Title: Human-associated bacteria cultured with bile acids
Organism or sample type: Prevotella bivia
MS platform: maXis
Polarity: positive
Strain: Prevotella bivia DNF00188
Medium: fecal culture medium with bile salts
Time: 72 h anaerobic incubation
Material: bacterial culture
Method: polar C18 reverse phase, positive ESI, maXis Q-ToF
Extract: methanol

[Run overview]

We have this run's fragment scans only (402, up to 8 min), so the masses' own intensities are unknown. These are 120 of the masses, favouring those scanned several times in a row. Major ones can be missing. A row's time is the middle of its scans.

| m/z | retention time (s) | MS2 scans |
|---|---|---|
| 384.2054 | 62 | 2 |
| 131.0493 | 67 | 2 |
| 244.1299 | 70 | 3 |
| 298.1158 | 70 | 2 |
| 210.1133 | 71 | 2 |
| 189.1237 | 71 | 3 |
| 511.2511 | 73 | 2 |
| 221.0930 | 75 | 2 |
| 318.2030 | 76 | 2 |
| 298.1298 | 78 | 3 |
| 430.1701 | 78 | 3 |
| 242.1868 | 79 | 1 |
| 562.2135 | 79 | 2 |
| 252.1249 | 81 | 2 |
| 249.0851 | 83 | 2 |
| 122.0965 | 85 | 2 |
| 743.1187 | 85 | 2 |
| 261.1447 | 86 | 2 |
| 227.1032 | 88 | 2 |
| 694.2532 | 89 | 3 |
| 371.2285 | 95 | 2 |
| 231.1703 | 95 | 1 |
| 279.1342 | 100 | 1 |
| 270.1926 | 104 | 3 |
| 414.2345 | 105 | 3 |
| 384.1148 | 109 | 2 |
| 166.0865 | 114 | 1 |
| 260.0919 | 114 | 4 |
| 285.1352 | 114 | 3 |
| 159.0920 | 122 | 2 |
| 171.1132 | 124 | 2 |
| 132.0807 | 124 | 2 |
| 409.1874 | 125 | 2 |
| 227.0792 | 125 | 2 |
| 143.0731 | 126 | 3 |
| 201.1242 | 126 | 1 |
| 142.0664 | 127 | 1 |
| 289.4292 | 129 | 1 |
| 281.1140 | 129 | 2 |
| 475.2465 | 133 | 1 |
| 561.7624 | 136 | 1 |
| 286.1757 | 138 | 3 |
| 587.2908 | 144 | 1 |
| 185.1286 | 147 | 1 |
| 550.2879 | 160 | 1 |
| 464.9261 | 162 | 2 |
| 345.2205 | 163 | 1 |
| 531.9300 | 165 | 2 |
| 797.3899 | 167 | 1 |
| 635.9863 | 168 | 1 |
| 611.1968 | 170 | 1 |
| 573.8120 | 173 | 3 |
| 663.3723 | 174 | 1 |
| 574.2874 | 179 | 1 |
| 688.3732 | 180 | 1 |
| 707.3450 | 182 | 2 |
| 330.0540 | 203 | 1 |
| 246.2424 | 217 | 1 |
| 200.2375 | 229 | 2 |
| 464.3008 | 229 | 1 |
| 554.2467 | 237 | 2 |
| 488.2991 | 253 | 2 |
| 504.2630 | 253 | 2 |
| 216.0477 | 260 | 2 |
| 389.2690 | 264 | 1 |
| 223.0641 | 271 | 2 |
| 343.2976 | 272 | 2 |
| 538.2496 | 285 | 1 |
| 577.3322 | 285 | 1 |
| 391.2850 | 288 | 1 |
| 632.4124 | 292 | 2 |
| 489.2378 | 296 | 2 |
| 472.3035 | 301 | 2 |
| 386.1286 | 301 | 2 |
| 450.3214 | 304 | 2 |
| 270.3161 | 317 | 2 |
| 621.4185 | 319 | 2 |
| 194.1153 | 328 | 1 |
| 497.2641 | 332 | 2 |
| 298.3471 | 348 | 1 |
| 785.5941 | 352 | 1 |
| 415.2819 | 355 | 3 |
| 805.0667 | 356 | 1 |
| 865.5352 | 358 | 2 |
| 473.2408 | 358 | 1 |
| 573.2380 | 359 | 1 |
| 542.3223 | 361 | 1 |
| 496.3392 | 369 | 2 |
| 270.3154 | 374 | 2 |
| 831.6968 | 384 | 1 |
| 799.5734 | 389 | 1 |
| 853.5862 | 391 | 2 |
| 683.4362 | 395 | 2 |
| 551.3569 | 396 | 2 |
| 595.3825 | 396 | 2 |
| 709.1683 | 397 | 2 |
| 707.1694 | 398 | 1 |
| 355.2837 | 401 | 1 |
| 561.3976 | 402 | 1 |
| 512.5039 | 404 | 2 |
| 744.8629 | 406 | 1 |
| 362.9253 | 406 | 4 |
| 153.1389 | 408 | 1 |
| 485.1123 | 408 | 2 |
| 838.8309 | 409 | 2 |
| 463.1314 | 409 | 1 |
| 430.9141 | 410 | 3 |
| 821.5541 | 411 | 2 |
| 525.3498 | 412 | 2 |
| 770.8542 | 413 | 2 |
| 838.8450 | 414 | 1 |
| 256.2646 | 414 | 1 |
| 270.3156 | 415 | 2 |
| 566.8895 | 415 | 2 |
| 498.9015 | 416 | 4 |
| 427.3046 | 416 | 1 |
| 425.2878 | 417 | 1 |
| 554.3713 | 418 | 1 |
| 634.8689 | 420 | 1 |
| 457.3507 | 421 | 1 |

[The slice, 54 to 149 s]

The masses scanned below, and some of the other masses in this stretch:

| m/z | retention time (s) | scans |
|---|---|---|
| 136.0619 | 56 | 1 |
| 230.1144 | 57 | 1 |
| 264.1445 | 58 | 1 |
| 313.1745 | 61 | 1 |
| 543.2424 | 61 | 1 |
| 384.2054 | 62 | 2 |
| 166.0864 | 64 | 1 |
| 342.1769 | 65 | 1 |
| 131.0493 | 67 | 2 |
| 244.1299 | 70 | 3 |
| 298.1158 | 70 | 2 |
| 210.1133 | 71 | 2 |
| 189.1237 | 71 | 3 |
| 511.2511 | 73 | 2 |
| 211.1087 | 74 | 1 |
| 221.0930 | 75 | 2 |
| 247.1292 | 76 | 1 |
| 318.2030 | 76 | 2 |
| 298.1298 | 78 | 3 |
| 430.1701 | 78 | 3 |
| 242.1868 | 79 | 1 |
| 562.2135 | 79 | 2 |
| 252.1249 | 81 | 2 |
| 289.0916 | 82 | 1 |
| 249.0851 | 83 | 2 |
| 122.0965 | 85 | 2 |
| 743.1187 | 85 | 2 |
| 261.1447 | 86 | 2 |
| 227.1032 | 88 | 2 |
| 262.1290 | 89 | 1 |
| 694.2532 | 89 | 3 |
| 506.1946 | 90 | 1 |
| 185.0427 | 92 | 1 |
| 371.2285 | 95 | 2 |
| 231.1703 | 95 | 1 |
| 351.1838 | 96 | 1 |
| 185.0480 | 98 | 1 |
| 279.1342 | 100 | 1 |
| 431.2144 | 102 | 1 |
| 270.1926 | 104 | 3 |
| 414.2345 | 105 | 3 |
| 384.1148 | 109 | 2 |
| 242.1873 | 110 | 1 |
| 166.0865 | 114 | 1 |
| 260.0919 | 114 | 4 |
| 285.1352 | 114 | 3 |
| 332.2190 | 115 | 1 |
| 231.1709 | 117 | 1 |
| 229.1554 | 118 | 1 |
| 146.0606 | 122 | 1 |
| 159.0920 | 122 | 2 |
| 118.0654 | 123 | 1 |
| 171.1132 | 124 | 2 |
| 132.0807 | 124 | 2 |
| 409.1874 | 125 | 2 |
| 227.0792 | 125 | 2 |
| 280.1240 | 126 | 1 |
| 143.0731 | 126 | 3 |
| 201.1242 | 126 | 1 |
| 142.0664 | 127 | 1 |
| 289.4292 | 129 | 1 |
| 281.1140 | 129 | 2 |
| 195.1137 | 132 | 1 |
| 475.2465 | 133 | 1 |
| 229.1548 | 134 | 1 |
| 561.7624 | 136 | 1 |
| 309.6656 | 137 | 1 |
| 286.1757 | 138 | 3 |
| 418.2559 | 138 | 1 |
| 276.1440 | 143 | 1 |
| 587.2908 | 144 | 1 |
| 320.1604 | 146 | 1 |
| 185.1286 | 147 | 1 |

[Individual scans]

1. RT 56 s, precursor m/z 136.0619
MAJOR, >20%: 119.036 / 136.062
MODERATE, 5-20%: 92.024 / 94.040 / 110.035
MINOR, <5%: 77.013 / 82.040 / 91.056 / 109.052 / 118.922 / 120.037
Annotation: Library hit: Adenine; C5H5N5; [M+H]+; Nc1ncnc2[nH]cnc12.
Fragment ions: 136.062 C5H6N5+ precursor; 119.036 C5H3N4+ (NH3 lost); 109.052 C4H5N4+ (HCN lost); 94.040 C4H4N3+ (CH2N2 lost); 92.024 C4H2N3+ (CH4N2 lost); 82.040 C3H4N3+ (C2H2N2 lost)

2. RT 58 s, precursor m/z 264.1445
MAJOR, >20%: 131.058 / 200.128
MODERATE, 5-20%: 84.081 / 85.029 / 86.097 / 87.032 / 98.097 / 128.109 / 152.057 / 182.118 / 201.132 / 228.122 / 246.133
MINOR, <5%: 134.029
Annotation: C11H22NO6+; most likely C11H21NO6 as [M+H]+. No structure assigned.
Fragment ions: 246.133 C11H20NO5+ (H2O lost); 228.122 C11H18NO4+ (2 H2O lost); 200.128 C10H18NO3+ (CH2O2 + H2O lost); 182.118 C10H16NO2+; 98.097 C6H12N+ (C5H10O6 lost); 86.097 C5H12N+ (C6H10O6 lost); 85.029 C4H5O2+ (C7H17NO4 lost); 84.081 C5H10N+ (C6H12O6 lost)
Candidates for C11H21NO6 [M+H]+, with the chance of each: CC(C)CC(NCC(=O)C(O)C(O)CO)C(=O)O (0.19); CC(C)CC(NCC1(O)OCC(O)C1O)C(=O)O (in silico) (0.16); something else (0.65)

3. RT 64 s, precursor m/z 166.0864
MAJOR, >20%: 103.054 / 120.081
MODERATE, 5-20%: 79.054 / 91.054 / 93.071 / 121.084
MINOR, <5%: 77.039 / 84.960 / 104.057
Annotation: [M+H]+, C9H11NO2, NC(Cc1ccccc1)C(=O)O, Phenylalanine [level 2].
Fragment ions: 120.081 C8H10N+ phenylalanine immonium; 103.054 C8H7+ (CH5NO2 lost); 93.071 C7H9+ (piece *Cc1ccccc1); 91.054 C7H7+ benzyl/tropylium; 79.054 C6H7+ (piece *c1ccccc1)

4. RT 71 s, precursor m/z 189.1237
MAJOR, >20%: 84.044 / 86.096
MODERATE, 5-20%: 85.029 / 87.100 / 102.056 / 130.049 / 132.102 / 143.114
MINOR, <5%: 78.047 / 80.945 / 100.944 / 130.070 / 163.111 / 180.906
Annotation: C8H17N2O3+; most likely C8H16N2O3 as [M+H]+. No structure assigned. Class: Carboxylic acids and derivatives.
Fragment ions: 132.102 C6H14NO2+ (C2H3NO lost); 130.049 C5H8NO3+ (C3H9N lost); 86.096 C5H12N+ (C3H5NO3 lost); 85.029 C4H5O2+ (C4H12N2O lost); 84.044 C4H6NO+ (C4H11NO2 lost)
Candidates for C8H16N2O3 [M+H]+, with the chance of each: Gly-Leu, CC(C)CC(NC(=O)CN)C(=O)O (0.32); Gly-Ile, CCC(C)C(NC(=O)CN)C(=O)O (0.10); something else (0.58)

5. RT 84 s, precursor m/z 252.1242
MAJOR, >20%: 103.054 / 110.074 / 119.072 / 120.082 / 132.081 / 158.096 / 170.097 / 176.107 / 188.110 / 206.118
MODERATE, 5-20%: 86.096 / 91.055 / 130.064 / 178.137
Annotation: C13H18NO4+; most likely C13H17NO4 as [M+H]+. No structure assigned. Class: Carboxylic acids and derivatives.
Fragment ions: 206.118 C12H16NO2+ (CH2O2 lost); 176.107 C11H14NO+ (C2H4O3 lost); 170.097 C12H12N+; 158.096 C11H12N+ (C2H6O4 lost); 132.081 C9H10N+ (C4H8O4 lost); 130.064 C9H8N+ (C4H10O4 lost); 120.082 C8H10N+ (C5H8O4 lost); 103.054 C8H7+ (C5H11NO4 lost); 91.055 C7H7+ (C6H11NO4 lost); 86.096 C5H12N+ (C8H6O4 lost)

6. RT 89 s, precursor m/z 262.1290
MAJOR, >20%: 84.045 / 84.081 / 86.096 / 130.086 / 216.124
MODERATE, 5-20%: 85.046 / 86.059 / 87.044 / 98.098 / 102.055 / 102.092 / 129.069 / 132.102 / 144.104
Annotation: C11H20NO6+; most likely C11H19NO6 as [M+H]+. No structure assigned.
Fragment ions: 216.124 C10H18NO4+ (CH2O2 lost); 132.102 C6H14NO2+ (C5H6O4 lost); 130.086 C6H12NO2+ (C5H8O4 lost); 102.092 C5H12NO+ (C6H8O5 lost); 102.055 C4H8NO2+ (C7H12O4 lost); 87.044 C4H7O2+ (C7H13NO4 lost); 86.096 C5H12N+ (C6H8O6 lost); 86.059 C4H8NO+ (C7H12O5 lost); 84.081 C5H10N+ (C6H10O6 lost); 84.045 C4H6NO+ (C7H14O5 lost)

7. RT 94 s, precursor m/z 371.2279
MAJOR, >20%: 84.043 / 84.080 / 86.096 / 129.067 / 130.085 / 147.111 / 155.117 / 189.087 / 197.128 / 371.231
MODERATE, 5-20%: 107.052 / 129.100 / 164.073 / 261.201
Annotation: Tentative composition C17H31N4O5+.
Fragment ions: 371.231 C17H31N4O5+ precursor; 197.128 C10H17N2O2+ (C7H14N2O3 lost); 189.087 C7H13N2O4+ (C10H18N2O lost); 155.117 C8H15N2O+; 86.096 C5H12N+; 84.080 C5H10N+

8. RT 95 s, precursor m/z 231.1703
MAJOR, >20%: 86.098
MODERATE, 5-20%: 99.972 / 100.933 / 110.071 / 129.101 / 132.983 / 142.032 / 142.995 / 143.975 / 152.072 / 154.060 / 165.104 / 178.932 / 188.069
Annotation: Composition C11H23N2O3+; not identified further. This scan alone may not settle the call.

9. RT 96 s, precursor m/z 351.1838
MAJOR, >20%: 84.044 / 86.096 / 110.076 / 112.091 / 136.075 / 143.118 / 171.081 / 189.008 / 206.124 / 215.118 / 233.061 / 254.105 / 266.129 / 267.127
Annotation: Tentative composition C19H28ClN2O2+. This scan alone may not settle the call.

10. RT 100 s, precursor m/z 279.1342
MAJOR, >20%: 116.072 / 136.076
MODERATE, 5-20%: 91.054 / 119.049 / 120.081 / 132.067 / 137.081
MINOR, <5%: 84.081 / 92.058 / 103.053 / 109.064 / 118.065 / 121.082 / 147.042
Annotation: [M+H]+ of C14H18N2O4: tyrosyl-proline, NC(Cc1ccc(O)cc1)C(=O)N1CCCC1C(=O)O, or an isomer much like it.
Fragment ions: 136.076 C8H10NO+ (C6H9NO3 lost); 120.081 C8H10N+ (C6H9NO4 lost); 119.049 C8H7O+ (C6H12N2O3 lost); 116.072 C5H10NO2+ (C9H9NO2 lost); 91.054 C7H7+ (C7H12N2O4 lost)

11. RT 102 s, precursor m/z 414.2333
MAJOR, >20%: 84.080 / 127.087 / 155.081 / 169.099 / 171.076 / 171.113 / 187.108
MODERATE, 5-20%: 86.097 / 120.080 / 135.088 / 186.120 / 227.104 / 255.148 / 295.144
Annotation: Tentative composition C18H32N5O6+. This scan alone may not settle the call.
Fragment ions: 295.144 C16H17N5O+•; 255.148 C16H19N2O+; 187.108 C8H15N2O3+; 171.113 C8H15N2O2+; 171.076 C7H11N2O3+; 155.081 C7H11N2O2+; 127.087 C6H11N2O+; 86.097 C5H12N+; 84.080 C5H10N+

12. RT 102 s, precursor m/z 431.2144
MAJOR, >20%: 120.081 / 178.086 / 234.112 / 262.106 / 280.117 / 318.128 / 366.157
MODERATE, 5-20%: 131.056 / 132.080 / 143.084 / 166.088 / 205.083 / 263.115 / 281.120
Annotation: Tentative composition C18H31N4O8+. This scan alone may not settle the call.
Fragment ions: 280.117 C14H18NO5+ (C4H13N3O3 lost); 263.115 C14H17NO4+•; 234.112 C13H16NO3+ (C5H15N3O5 lost); 205.083 C7H13N2O5+; 178.086 C10H12NO2+; 132.080 C9H10N+; 120.081 C8H10N+
Candidates for C18H30N4O8 [M+H]+, with the chance of each: CCC(C)C(N)C(=O)N1CC(O)CC1C(=O)NCC(=O)NC(CCC(=O)O)C(=O)O (in silico) (0.10); something else (0.90)

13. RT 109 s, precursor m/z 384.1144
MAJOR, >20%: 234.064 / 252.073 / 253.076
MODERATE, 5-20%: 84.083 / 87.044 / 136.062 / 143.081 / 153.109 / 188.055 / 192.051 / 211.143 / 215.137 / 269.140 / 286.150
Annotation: [M+H]+ of C14H17N5O8, probably S-N6-succinyladenosine, O=C(O)CC(Nc1ncnc2c1ncn2C1OC(CO)C(O)C1O)C(=O)O.
Fragment ions: 252.073 C9H10N5O4+ (piece *n1cnc2c(NC(CC(=O)O)C(=O)O)ncnc21); 234.064 C11H10N2O4+•; 192.051 C7H6N5O2+ (C7H12O6 lost); 188.055 C7H10NO5+ (C7H8N4O3 lost); 143.081 C6H11N2O2+; 136.062 C5H6N5+ protonated adenine; 87.044 C4H7O2+
Candidates for C14H17N5O8 [M+H]+, with the chance of each: S-N6-succinyladenosine, O=C(O)CC(Nc1ncnc2c1ncn2C1OC(CO)C(O)C1O)C(=O)O (0.78); Nc1nc2c(c(=O)[nH]1)n(CC=CC(=O)O)c(=O)n2C1OC(CO)C(O)C1O (0.04); something else (0.18)

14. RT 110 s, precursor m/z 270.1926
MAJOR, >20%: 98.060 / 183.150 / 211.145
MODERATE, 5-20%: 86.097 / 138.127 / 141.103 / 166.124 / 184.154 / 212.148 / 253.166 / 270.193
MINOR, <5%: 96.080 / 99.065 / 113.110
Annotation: C12H24N5O2+; most likely C12H23N5O2 as [M+H]+. No structure assigned.
Fragment ions: 270.193 C12H24N5O2+ precursor; 253.166 C12H21N4O2+ (NH3 lost); 211.145 C11H19N2O2+ (CH5N3 lost); 183.150 C10H19N2O+ (C2H5N3O lost); 141.103 C7H13N2O+ (C5H11N3O lost); 138.127 C9H16N+ (C3H8N4O2 lost); 98.060 C5H8NO+ (C7H16N4O lost); 86.097 C5H12N+ (C7H12N4O2 lost)
Candidates for C12H23N5O2 [M+H]+, with the chance of each: cyclo(L-Leu-Arg), CC(C)CC1NC(=O)C(CCCNC(=N)N)NC1=O (0.44); CCC(C)C1NC(=O)C(CCCNC(=N)N)NC1=O (in silico) (0.07); something else (0.49)

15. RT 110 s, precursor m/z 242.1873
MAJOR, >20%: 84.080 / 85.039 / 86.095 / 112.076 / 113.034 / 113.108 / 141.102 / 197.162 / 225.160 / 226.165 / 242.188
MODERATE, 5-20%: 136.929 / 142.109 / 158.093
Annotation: C12H24N3O2+; most likely C12H23N3O2 as [M+H]+. No structure assigned. This scan alone may not settle the call.
Fragment ions: 242.188 C12H24N3O2+ precursor; 225.160 C12H21N2O2+ (NH3 lost); 141.102 C7H13N2O+ (C5H11NO lost); 113.108 C6H13N2+ (C6H11NO2 lost); 113.034 C4H5N2O2+ (C8H19N lost); 112.076 C6H10NO+ (C6H14N2O lost); 85.039 C3H5N2O+ (C9H19NO lost); 84.080 C5H10N+ (C7H14N2O2 lost)

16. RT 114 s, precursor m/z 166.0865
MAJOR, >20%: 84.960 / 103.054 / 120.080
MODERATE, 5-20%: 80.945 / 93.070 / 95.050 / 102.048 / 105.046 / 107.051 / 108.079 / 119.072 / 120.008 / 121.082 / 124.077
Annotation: Tentative composition C9H12NO2+. This scan alone may not settle the call.
Fragment ions: 124.077 C7H10NO+ (C2H2O lost); 120.080 C8H10N+ (CH2O2 lost); 103.054 C8H7+ (CH5NO2 lost); 95.050 C6H7O+ (C3H5NO lost); 93.070 C7H9+ (C2H3NO2 lost)

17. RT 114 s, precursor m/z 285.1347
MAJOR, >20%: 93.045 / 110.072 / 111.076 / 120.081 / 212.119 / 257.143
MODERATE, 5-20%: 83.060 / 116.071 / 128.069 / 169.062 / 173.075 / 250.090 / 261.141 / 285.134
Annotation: Tentative composition C15H17N4O2+.
Fragment ions: 285.134 C15H17N4O2+ precursor; 212.119 C13H14N3+ (C2H3NO2 lost); 120.081 C8H10N+ (C7H7N3O2 lost); 116.071 C5H10NO2+ (C10H7N3 lost); 110.072 C5H8N3+ (C10H9NO2 lost); 93.045 C5H5N2+ (C10H12N2O2 lost); 83.060 C4H7N2+
Candidates for C15H16N4O2 [M+H]+, with the chance of each: CYCLO(-HIS-PHE), O=C1NC(Cc2cnc[nH]2)C(=O)NC1Cc1ccccc1 (0.40); something else (0.60)

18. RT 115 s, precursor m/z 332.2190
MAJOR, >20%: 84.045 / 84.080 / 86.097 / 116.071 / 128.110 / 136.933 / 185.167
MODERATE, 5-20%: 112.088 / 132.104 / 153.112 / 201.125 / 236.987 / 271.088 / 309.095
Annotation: Composition C15H30N3O5+; not identified further. This scan alone may not settle the call.
Fragment ions: 201.125 C12H15N3+•; 116.071 C5H10NO2+; 86.097 C5H12N+; 84.080 C5H10N+; 84.045 C4H6NO+
Candidates for C15H29N3O5 [M+H]+, with the chance of each: Leu-Ser-Leu, CC(C)CC(N)C(=O)NC(CO)C(=O)NC(CC(C)C)C(=O)O (0.04); Ile-Ser-Ile, CCC(C)C(N)C(=O)NC(CO)C(=O)NC(C(=O)O)C(C)CC (0.03); Marimastat, CNC(=O)C(NC(=O)C(CC(C)C)C(O)C(=O)NO)C(C)(C)C (0.03); something else (0.90)

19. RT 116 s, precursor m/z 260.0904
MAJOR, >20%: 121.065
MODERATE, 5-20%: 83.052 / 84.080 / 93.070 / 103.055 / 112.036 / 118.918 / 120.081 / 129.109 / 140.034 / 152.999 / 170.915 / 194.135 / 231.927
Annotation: C14H14NO4+; most likely C14H13NO4 as [M+H]+. No structure assigned. This scan alone may not settle the call.
Fragment ions: 140.034 C6H6NO3+ (C8H8O lost); 121.065 C8H9O+ (C6H5NO3 lost); 120.081 C8H10N+ (C6H4O4 lost); 103.055 C8H7+ (C6H7NO4 lost); 93.070 C7H9+ (C7H5NO4 lost)

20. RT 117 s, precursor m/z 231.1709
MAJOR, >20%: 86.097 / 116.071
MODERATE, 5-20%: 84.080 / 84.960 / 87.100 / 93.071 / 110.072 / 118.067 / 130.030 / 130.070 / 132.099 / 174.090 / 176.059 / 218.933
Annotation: C11H23N2O3+; most likely C11H22N2O3 as [M+H]+. No structure assigned. Class: Carboxylic acids and derivatives.
Fragment ions: 116.071 C5H10NO2+ (C6H13NO lost); 93.071 C7H9+; 86.097 C5H12N+ (C6H11NO3 lost); 84.080 C5H10N+ (C6H13NO3 lost)

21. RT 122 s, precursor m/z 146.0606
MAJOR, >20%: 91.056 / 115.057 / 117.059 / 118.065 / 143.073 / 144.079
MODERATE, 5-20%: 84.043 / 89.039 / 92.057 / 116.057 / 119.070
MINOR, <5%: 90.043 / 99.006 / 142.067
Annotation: Tentative composition C9H8NO+. This scan alone may not settle the call.

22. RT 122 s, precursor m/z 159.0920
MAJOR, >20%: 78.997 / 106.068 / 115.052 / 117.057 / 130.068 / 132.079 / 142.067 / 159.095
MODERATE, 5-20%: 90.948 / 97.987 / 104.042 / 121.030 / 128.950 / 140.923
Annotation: Composition C10H11N2+; not identified further. This scan alone may not settle the call. Some main peaks are unassigned, so the spectrum may be mixed.

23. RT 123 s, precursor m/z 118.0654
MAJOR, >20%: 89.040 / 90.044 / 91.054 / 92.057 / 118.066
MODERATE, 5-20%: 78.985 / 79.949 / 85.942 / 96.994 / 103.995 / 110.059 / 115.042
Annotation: Composition C8H8N+; not identified further. This scan alone may not settle the call.
Fragment ions: 118.066 C8H8N+ precursor; 91.054 C7H7+ (HCN lost)

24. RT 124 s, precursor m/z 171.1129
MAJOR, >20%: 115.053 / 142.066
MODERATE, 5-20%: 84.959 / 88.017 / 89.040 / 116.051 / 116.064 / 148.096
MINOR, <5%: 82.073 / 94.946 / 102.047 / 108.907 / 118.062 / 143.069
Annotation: Tentative composition C8H15N2O2+. Some main peaks are unassigned, so the spectrum may be mixed.

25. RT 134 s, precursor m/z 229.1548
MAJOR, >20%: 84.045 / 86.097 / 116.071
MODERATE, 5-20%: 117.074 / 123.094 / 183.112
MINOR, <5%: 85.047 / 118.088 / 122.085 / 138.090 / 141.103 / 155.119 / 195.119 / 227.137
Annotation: C11H21N2O3+; most likely C11H20N2O3 as [M+H]+. No structure assigned.
Fragment ions: 183.112 C9H15N2O2+ (C2H6O lost); 116.071 C5H10NO2+ (C6H11NO lost); 86.097 C5H12N+ (C6H9NO3 lost); 84.045 C4H6NO+ (C7H15NO2 lost)
Candidates for C11H20N2O3 [M+H]+, with the chance of each: H-Ile-Pro-OH, CCC(C)C(N)C(=O)N1CCCC1C(=O)O (0.19); Leucylproline, CC(C)CC(N)C(=O)N1CCCC1C(=O)O (0.10); something else (0.71)

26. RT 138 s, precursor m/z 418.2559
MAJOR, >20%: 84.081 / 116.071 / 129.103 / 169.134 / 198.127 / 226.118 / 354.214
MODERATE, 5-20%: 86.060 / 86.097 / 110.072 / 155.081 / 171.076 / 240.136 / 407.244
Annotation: By mass alone: 171.076 C7H11N2O3+, 169.134 C9H17N2O+, 129.103 C6H13N2O+, 116.071 C5H10NO2+, 86.060 C4H8NO+, 84.081 C5H10N+. Possible markers: 84.081 (lysine or pipecolate immonium).

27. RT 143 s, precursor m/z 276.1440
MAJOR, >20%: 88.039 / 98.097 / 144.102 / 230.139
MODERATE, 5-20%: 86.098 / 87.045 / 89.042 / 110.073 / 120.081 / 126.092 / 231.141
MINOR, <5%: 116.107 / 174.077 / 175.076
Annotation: C12H22NO6+; most likely C12H21NO6 as [M+H]+. No structure assigned. Class: Carboxylic acids and derivatives.
Fragment ions: 230.139 C11H20NO4+ (CH2O2 lost); 175.076 C11H11O2+; 174.077 C7H12NO4+ (C5H10O2 lost); 144.102 C7H14NO2+ (C5H8O4 lost); 126.092 C7H12NO+ (C5H10O5 lost); 120.081 C8H10N+; 116.107 C6H14NO+ (C6H8O5 lost); 98.097 C6H12N+ (C6H10O6 lost); 88.039 C3H6NO2+ (C9H16O4 lost); 87.045 C4H7O2+ (C8H15NO4 lost)

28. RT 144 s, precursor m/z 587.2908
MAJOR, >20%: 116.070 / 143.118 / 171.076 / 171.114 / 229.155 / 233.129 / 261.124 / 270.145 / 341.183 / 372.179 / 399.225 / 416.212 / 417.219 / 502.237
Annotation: By mass alone: 171.076 C7H11N2O3+, 143.118 C7H15N2O+, 116.070 C5H10NO2+.

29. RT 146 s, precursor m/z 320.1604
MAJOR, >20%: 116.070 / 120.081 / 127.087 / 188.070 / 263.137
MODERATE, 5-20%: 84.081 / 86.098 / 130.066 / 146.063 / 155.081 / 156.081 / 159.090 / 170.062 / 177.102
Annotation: C16H22N3O4+; most likely C16H21N3O4 as [M+H]+. No structure assigned.
Fragment ions: 188.070 C11H10NO2+ (C5H12N2O2 lost); 177.102 C10H13N2O+ (C6H9NO3 lost); 156.081 C11H10N+ (C5H12N2O4 lost); 155.081 C7H11N2O2+ (C9H11NO2 lost); 130.066 C9H8N+ (C7H14N2O4 lost); 127.087 C6H11N2O+ (C10H11NO3 lost); 120.081 C8H10N+; 116.070 C5H10NO2+; 84.081 C5H10N+
Candidates for C16H21N3O4 [M+H]+, with the chance of each: Gly-Phe-Pro, NCC(=O)NC(Cc1ccccc1)C(=O)N1CCCC1C(=O)O (0.11); Gly-Pro-Phe, NCC(=O)N1CCCC1C(=O)NC(Cc1ccccc1)C(=O)O (0.05); something else (0.84)

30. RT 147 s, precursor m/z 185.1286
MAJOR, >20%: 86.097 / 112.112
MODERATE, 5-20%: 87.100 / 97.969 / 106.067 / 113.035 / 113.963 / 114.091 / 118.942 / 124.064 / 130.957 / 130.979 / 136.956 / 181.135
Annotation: Composition C9H17N2O2+; not identified further. Class: Carboxylic acids and derivatives.
Fragment ions: 114.091 C6H12NO+ (C3H5NO lost); 113.035 C4H5N2O2+ (C5H12 lost); 112.112 C7H14N+ (C2H3NO2 lost); 86.097 C5H12N+ (C4H5NO2 lost)
Candidates for C9H16N2O2 [M+H]+, with the chance of each: 3-methyl-6-(2-methylpropyl)piperazine-2,5-dione, CC(C)CC1NC(=O)C(C)NC1=O (0.15); 3-[(2S)-Butan-2-yl]-6-methylpiperazine-2,5-dione, CCC(C)C1NC(=O)C(C)NC1=O (0.06); something else (0.79)

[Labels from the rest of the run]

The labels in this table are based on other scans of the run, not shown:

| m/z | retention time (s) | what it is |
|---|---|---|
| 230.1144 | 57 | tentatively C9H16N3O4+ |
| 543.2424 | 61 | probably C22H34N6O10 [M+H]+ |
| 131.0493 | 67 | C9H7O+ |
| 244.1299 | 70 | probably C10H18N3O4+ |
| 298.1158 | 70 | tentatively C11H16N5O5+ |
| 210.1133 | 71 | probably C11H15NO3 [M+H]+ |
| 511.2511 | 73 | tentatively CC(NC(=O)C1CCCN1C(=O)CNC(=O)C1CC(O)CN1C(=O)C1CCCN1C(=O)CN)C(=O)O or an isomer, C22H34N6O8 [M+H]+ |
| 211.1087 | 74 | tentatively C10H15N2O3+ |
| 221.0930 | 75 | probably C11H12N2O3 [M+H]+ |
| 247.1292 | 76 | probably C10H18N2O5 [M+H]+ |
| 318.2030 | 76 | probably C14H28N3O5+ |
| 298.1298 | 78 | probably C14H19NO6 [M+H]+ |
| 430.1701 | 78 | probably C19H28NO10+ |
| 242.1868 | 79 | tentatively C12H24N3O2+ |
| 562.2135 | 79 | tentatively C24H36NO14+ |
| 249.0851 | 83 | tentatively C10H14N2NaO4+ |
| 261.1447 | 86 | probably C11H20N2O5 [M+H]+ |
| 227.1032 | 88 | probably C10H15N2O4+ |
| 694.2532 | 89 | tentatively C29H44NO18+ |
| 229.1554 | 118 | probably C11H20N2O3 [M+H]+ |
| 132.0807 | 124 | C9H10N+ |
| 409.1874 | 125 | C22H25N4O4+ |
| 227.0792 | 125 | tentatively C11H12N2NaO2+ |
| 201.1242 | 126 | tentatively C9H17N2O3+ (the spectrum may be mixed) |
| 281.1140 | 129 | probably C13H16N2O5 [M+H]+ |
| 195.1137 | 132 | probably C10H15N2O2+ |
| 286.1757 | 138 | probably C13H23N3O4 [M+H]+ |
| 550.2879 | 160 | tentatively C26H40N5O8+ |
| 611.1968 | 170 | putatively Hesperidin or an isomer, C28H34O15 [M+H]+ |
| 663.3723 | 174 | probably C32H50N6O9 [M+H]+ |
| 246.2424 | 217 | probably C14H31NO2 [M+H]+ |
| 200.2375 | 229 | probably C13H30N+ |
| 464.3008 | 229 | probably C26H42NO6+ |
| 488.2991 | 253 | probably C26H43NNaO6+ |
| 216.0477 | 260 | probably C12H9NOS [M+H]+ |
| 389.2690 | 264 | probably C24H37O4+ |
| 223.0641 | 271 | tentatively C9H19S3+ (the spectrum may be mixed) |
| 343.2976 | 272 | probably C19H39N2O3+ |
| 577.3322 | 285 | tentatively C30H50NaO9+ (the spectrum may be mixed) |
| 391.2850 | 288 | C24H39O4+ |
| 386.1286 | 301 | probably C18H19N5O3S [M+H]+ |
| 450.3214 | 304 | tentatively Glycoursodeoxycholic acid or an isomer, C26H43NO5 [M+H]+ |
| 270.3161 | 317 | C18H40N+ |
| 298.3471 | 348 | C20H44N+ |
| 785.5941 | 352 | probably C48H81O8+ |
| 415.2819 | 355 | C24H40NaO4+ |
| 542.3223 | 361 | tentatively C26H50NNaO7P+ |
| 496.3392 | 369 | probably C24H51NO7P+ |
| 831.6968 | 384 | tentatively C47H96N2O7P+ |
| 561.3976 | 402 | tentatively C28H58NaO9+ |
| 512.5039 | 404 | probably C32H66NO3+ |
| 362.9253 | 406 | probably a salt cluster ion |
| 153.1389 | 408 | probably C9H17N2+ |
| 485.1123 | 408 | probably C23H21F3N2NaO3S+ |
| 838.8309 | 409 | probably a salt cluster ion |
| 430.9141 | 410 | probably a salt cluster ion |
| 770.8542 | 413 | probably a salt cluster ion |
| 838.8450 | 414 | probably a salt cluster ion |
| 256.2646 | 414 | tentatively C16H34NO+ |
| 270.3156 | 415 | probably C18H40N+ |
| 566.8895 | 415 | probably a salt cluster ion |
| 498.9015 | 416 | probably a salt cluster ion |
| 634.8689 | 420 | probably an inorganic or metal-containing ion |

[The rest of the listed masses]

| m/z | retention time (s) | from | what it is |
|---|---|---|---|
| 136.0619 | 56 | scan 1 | putatively Adenine, C5H5N5 [M+H]+ |
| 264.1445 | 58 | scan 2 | probably C11H21NO6 [M+H]+ |
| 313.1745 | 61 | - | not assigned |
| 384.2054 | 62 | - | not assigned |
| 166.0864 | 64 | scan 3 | putatively Phenylalanine, C9H11NO2 [M+H]+ |
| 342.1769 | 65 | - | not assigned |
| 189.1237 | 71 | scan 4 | probably C8H16N2O3 [M+H]+ |
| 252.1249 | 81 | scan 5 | probably C13H17NO4 [M+H]+ |
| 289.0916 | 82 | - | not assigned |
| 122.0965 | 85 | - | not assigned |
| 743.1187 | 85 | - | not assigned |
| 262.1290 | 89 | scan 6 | probably C11H19NO6 [M+H]+ |
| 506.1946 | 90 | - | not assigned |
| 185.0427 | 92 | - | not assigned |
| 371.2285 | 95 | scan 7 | tentatively C17H31N4O5+ |
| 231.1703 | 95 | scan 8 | probably C11H23N2O3+ |
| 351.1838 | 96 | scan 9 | tentatively C19H28ClN2O2+ |
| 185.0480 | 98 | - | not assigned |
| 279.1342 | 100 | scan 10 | tyrosyl-proline or an isomer, C14H18N2O4 [M+H]+ |
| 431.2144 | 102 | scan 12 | tentatively C18H31N4O8+ |
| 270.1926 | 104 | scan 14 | probably C12H23N5O2 [M+H]+ |
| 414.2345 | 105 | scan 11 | tentatively C18H32N5O6+ |
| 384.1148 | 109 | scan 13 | likely S-N6-succinyladenosine, C14H17N5O8 [M+H]+ |
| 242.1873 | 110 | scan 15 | probably C12H23N3O2 [M+H]+ |
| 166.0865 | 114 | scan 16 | tentatively C9H12NO2+ |
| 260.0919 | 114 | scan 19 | probably C14H13NO4 [M+H]+ |
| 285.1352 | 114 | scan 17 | tentatively C15H17N4O2+ |
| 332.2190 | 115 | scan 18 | probably C15H30N3O5+ |
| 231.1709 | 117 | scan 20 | probably C11H22N2O3 [M+H]+ |
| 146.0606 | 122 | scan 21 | tentatively C9H8NO+ |
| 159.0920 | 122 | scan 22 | probably C10H11N2+ (the spectrum may be mixed) |
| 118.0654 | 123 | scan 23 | probably C8H8N+ |
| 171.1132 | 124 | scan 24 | tentatively C8H15N2O2+ (the spectrum may be mixed) |
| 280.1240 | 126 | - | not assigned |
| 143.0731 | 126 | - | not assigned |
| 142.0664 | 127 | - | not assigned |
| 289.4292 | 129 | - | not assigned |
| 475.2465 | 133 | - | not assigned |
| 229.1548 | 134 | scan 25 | probably C11H20N2O3 [M+H]+ |
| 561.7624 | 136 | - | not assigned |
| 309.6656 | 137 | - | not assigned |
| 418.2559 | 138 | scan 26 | not assigned |
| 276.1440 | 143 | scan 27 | probably C12H21NO6 [M+H]+ |
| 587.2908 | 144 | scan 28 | not assigned |
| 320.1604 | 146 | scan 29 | probably C16H21N3O4 [M+H]+ |
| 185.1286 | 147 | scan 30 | C9H17N2O2+ |
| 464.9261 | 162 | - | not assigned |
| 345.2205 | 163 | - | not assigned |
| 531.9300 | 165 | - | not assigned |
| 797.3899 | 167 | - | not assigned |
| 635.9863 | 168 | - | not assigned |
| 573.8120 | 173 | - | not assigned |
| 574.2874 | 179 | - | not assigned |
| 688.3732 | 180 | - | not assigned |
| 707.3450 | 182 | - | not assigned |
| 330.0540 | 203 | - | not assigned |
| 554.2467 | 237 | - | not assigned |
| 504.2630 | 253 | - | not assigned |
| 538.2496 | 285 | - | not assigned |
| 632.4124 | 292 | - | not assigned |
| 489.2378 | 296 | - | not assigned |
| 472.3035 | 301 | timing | probably [M+Na]+ of the molecule that gives 450.3214 (tentatively Glycoursodeoxycholic acid or an isomer) |
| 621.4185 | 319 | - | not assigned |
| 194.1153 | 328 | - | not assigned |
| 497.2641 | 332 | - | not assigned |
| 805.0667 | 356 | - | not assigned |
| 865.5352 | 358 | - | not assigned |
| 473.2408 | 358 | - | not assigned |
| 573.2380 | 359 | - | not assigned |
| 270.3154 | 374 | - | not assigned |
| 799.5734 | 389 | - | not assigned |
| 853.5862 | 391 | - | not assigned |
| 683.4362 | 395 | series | likely an ethoxylated polymer, one of a series with steps of C2H4O |
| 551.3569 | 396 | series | likely an ethoxylated polymer, one of a series with steps of C2H4O |
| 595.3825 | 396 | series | likely an ethoxylated polymer, one of a series with steps of C2H4O |
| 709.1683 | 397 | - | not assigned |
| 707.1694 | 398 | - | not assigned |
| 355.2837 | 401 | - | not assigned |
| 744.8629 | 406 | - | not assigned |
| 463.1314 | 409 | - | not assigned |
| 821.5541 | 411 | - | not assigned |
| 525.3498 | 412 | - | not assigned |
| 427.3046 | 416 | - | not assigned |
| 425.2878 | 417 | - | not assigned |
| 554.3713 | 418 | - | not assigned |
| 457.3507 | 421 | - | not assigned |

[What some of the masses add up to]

- At 304 s, 2 masses probably come from one molecule, tentatively Glycoursodeoxycholic acid or an isomer (C26H43NO5): 450.3214 [M+H]+ and 472.3035 [M+Na]+.